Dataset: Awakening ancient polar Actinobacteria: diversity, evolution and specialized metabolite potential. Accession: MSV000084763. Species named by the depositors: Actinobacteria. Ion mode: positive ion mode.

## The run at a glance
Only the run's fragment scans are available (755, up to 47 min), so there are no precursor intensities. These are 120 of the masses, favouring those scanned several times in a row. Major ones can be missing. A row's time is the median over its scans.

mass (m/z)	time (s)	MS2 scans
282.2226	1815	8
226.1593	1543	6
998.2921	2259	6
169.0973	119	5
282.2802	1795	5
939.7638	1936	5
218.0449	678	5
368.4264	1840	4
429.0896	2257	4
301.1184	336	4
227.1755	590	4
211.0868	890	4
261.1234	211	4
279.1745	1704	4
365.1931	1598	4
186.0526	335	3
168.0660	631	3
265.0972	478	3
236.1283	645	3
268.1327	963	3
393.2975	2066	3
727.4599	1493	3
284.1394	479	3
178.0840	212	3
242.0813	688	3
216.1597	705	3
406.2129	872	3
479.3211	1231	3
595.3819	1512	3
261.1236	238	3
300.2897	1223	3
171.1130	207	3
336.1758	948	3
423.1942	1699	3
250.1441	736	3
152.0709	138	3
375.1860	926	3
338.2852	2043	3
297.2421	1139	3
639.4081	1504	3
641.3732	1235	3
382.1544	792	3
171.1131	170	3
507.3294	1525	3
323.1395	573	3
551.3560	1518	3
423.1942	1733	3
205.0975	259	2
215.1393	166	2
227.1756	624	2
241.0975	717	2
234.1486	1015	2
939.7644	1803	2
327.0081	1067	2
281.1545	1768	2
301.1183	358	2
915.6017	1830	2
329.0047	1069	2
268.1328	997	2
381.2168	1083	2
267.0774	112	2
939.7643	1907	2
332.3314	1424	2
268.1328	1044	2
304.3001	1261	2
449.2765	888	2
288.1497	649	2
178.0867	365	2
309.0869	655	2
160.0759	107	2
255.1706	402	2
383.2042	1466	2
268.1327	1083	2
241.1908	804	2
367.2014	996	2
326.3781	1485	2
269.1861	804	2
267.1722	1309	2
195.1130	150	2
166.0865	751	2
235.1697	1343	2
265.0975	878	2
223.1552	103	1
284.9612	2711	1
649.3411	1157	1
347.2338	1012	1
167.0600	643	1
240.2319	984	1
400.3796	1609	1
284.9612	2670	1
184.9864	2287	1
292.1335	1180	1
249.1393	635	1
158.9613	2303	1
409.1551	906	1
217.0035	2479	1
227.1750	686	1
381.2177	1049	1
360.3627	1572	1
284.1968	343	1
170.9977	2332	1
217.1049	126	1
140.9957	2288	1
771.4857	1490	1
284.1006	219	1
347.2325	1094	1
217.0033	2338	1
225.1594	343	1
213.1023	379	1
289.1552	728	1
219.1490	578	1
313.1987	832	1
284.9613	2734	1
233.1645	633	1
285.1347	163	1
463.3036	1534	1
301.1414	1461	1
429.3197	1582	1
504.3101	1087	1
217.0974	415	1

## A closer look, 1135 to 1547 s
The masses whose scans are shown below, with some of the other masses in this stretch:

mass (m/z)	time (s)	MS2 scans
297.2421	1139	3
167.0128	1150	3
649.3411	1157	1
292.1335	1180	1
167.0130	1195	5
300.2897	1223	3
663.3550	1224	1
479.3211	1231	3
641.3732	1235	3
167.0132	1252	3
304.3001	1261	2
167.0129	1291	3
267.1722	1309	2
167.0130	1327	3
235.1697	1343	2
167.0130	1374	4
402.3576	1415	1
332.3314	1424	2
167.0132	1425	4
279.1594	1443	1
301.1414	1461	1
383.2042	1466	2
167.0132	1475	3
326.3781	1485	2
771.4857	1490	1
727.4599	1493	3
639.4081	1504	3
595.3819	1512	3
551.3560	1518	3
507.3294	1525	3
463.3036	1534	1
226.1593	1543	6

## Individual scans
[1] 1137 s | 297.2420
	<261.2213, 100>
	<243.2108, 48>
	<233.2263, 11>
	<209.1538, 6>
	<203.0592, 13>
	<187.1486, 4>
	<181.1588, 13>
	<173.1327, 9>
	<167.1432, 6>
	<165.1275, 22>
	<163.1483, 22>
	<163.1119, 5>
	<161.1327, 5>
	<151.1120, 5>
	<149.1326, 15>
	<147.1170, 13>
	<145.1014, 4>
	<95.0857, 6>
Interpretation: Ion C18H33O3+, likely [M+H]+ of C18H32O3; structure open.
Peaks: 261.2213 = C18H29O+ (2 H2O lost); 243.2108 = C18H27+ (3 H2O lost); 233.2263 = C17H29+ (CH2O2 + H2O lost); 209.1538 = C13H21O2+ (C5H12O lost); 181.1588 = C12H21O+; 167.1432 = C11H19O+; 165.1275 = C11H17O+; 163.1483 = C12H19+; 163.1119 = C11H15O+; 161.1327 = C12H17+; 151.1120 = C10H15O+; 149.1326 = C11H17+; 147.1170 = C11H15+; 145.1014 = C11H13+; 95.0857 = C7H11+

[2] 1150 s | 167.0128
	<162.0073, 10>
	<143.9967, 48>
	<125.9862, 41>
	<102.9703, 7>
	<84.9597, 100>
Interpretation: Reads as inorganic or metal-containing ion.

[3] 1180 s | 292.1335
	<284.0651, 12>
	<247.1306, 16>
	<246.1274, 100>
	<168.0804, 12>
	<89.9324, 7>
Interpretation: Losses from the precursor: CH2O2 to 246.1274. Formula candidates: C19H18NO2+ 0.60; C11H22N3O4S+ 0.18. The first would be C19H17NO2 as [M+H]+. Assuming C19H18NO2+: fragments: 246.1274 C18H16N+, 168.0804 C12H10N+. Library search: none.

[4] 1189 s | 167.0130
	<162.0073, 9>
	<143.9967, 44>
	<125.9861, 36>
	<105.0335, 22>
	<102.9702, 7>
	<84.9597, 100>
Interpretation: Reads as inorganic or metal-containing ion.

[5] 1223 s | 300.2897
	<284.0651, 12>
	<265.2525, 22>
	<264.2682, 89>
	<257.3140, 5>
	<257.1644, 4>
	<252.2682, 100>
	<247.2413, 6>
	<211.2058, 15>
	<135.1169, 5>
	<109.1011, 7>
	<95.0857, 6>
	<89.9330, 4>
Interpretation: Ion C18H38NO2+, likely [M+H]+ of C18H37NO2; structure open.
Peaks: 265.2525 = C18H33O+ (H2O + NH3 lost); 264.2682 = C18H34N+ (2 H2O lost); 252.2682 = C17H34N+ (CH4O2 lost); 211.2058 = C14H27O+ (C4H11NO lost); 135.1169 = C10H15+; 109.1011 = C8H13+; 95.0857 = C7H11+

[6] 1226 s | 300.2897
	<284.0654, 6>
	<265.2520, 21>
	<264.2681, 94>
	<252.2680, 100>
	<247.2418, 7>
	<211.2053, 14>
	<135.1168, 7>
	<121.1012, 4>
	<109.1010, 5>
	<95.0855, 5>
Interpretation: Ion C18H38NO2+, likely [M+H]+ of C18H37NO2; structure open.

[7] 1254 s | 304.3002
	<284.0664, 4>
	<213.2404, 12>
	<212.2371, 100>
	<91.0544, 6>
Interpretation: Tentative composition C21H38N+. Class: Benzene and substituted derivatives. A better scan would help confirm this.
Peaks: 212.2371 = C14H30N+ (C7H8 lost); 91.0544 = C7H7+

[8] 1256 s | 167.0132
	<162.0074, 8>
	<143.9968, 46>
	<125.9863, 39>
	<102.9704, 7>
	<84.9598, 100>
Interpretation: Reads as inorganic or metal-containing ion.

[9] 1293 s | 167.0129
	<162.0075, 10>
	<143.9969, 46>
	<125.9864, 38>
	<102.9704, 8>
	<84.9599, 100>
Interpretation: Reads as inorganic or metal-containing ion.

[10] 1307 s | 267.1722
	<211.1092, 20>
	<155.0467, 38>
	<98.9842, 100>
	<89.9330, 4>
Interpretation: C12H27O4P, seen as [M+H]+; assigned to Tributyl phosphate, CCCCOP(=O)(OCCCC)OCCCC. Class: Organic phosphoric acids and derivatives.
Ranked candidates for C12H27O4P [M+H]+: Tributyl phosphate, CCCCOP(=O)(OCCCC)OCCCC: 0.91; other: 0.09
Peaks: 211.1092 = C8H20O4P+ (*OP(=O)(OCCCC)OCCCC); 155.0467 = C4H12O4P+; 98.9842 = H4O4P+

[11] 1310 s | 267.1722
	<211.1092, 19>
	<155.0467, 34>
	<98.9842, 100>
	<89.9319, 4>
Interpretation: Tentatively Tributyl phosphate, CCCCOP(=O)(OCCCC)OCCCC (C12H27O4P, [M+H]+). A better scan would help confirm this.
Ranked candidates for C12H27O4P [M+H]+: Tributyl phosphate, CCCCOP(=O)(OCCCC)OCCCC: 0.57; Triisobutyl phosphate, CC(C)COP(=O)(OCC(C)C)OCC(C)C: 0.04; other: 0.39
Peaks: 211.1092 = C8H20O4P+ (C4H8 lost); 155.0467 = C4H12O4P+; 98.9842 = H4O4P+

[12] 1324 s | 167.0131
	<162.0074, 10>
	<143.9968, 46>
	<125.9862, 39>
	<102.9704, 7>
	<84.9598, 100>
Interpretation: Reads as inorganic or metal-containing ion.

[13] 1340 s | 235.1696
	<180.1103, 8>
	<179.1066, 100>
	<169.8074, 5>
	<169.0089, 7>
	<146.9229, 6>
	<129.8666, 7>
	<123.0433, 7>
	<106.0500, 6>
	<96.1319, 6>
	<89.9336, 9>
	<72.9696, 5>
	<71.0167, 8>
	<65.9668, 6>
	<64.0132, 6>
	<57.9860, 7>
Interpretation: Tentative composition C15H23O2+. A better scan would help confirm this.
Peaks: 179.1066 = C11H15O2+ (C4H8 lost)

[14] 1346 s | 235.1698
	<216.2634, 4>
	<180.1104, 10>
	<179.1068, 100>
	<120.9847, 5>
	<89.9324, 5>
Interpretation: The ion is C15H23O2+.
Peaks: 179.1068 = C11H15O2+ (C4H8 lost)

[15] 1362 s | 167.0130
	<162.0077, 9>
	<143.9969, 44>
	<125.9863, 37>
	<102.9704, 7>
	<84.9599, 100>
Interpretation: Reads as inorganic or metal-containing ion.

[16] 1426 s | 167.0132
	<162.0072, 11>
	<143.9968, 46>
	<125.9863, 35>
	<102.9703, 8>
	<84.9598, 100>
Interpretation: Reads as inorganic or metal-containing ion.

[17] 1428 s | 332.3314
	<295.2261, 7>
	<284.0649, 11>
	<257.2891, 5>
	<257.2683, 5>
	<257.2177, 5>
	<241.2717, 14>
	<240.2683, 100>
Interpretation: Likely Benzyl-dimethyl-tetradecylammonium, CCCCCCCCCCCCCC[N+](C)(C)Cc1ccccc1 or a close isomer (C23H42N, [M]+). Class: Benzene and substituted derivatives. A better scan would help confirm this.
Peaks: 240.2683 = C16H34N+ (C7H8 lost)

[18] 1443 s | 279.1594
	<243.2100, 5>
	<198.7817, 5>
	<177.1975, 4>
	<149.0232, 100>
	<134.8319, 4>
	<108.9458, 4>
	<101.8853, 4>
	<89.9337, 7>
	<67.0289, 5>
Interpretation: Tentative composition C16H23O4+. Class: Benzene and substituted derivatives.
Peaks: 149.0232 = C8H5O3+

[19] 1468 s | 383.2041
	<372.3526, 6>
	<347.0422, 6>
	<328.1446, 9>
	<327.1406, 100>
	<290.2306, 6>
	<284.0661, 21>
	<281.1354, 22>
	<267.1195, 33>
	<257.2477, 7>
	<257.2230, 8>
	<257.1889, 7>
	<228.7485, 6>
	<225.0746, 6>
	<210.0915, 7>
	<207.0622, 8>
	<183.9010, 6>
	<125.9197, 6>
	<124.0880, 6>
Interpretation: The ion is C18H32NaO7+. A better scan would help confirm this.

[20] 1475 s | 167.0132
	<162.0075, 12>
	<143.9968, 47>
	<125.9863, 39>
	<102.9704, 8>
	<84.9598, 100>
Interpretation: Reads as inorganic or metal-containing ion.

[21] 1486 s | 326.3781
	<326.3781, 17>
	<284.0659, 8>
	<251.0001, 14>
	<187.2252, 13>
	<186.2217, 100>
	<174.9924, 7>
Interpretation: Tentative composition C22H48N+.
Peaks: 326.3781 = C22H48N+ (precursor); 186.2217 = C12H28N+

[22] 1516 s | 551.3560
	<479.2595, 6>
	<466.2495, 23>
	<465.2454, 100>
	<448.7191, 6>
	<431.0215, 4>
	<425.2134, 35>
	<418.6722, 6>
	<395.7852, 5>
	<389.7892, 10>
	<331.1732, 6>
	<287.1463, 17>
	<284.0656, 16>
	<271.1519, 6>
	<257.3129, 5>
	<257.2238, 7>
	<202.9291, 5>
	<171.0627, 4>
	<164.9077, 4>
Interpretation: Ion C29H52NaO8+, likely [M+Na]+ of C29H52O8; structure open. Class: Benzene and substituted derivatives.
Peaks: 465.2454 = C23H38NaO8+ (C6H14 lost); 331.1732 = C14H28NaO7+; 287.1463 = C12H24NaO6+; 271.1519 = C12H24NaO5+; 171.0627 = C6H12NaO4+

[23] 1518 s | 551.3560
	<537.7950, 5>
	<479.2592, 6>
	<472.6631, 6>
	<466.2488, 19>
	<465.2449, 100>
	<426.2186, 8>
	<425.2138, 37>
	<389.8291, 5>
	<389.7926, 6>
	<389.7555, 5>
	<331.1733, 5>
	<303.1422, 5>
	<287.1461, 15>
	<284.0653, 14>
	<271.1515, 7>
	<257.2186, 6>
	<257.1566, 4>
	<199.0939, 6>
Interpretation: Ion C29H52NaO8+, likely [M+Na]+ of C29H52O8; structure open.
Peaks: 465.2449 = C23H38NaO8+ (C6H14 lost); 425.2138 = C20H34NaO8+; 331.1733 = C14H28NaO7+; 303.1422 = C12H24NaO7+; 287.1461 = C12H24NaO6+; 271.1515 = C12H24NaO5+; 199.0939 = C8H16NaO4+

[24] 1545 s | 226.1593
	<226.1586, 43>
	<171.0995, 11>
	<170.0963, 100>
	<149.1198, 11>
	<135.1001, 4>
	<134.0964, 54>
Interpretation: The ion is C16H20N+. Class: Benzene and substituted derivatives.
Peaks: 226.1586 = C16H20N+ (precursor); 170.0963 = C12H12N+ (C4H8 lost); 149.1198 = C10H15N+•; 134.0964 = C9H12N+ (C7H8 lost)

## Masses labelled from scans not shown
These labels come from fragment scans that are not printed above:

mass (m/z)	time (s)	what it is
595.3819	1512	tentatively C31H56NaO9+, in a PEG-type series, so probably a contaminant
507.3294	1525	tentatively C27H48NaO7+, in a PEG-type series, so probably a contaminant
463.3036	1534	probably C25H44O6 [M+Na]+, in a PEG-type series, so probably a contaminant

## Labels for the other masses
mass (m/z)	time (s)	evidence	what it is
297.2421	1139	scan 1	probably C18H32O3 [M+H]+
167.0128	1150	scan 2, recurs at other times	probably an inorganic or metal-containing ion (perhaps background, or a peak's tail)
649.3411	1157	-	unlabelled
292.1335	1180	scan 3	unlabelled
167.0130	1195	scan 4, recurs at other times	probably an inorganic or metal-containing ion (perhaps background, or a peak's tail)
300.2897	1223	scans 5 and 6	probably C18H37NO2 [M+H]+
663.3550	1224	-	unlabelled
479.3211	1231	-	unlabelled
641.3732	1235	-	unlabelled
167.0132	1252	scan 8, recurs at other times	probably an inorganic or metal-containing ion (perhaps background, or a peak's tail)
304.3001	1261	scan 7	tentatively C21H38N+
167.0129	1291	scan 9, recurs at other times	probably an inorganic or metal-containing ion (perhaps background, or a peak's tail)
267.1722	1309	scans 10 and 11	Tributyl phosphate, C12H27O4P [M+H]+, usually a lab contaminant
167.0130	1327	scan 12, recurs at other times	probably an inorganic or metal-containing ion (perhaps background, or a peak's tail)
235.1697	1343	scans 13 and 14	tentatively C15H23O2+
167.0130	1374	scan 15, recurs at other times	probably an inorganic or metal-containing ion (perhaps background, or a peak's tail)
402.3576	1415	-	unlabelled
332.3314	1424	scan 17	likely Benzyl-dimethyl-tetradecylammonium or an isomer, C23H42N [M]+, usually a lab contaminant
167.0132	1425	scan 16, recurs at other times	probably an inorganic or metal-containing ion (perhaps background, or a peak's tail)
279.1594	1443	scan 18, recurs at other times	tentatively C16H23O4+ (perhaps background, or a peak's tail)
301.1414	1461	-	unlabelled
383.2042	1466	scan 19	probably C18H32NaO7+
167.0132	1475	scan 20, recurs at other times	probably an inorganic or metal-containing ion (perhaps background, or a peak's tail)
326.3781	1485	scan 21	tentatively C22H48N+
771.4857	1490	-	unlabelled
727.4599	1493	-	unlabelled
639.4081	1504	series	likely a PEG-type polymer or detergent, one of a series with steps of C2H4O
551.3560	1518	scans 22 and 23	probably C29H52O8 [M+Na]+, in a PEG-type series, so probably a contaminant
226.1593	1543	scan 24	C16H20N+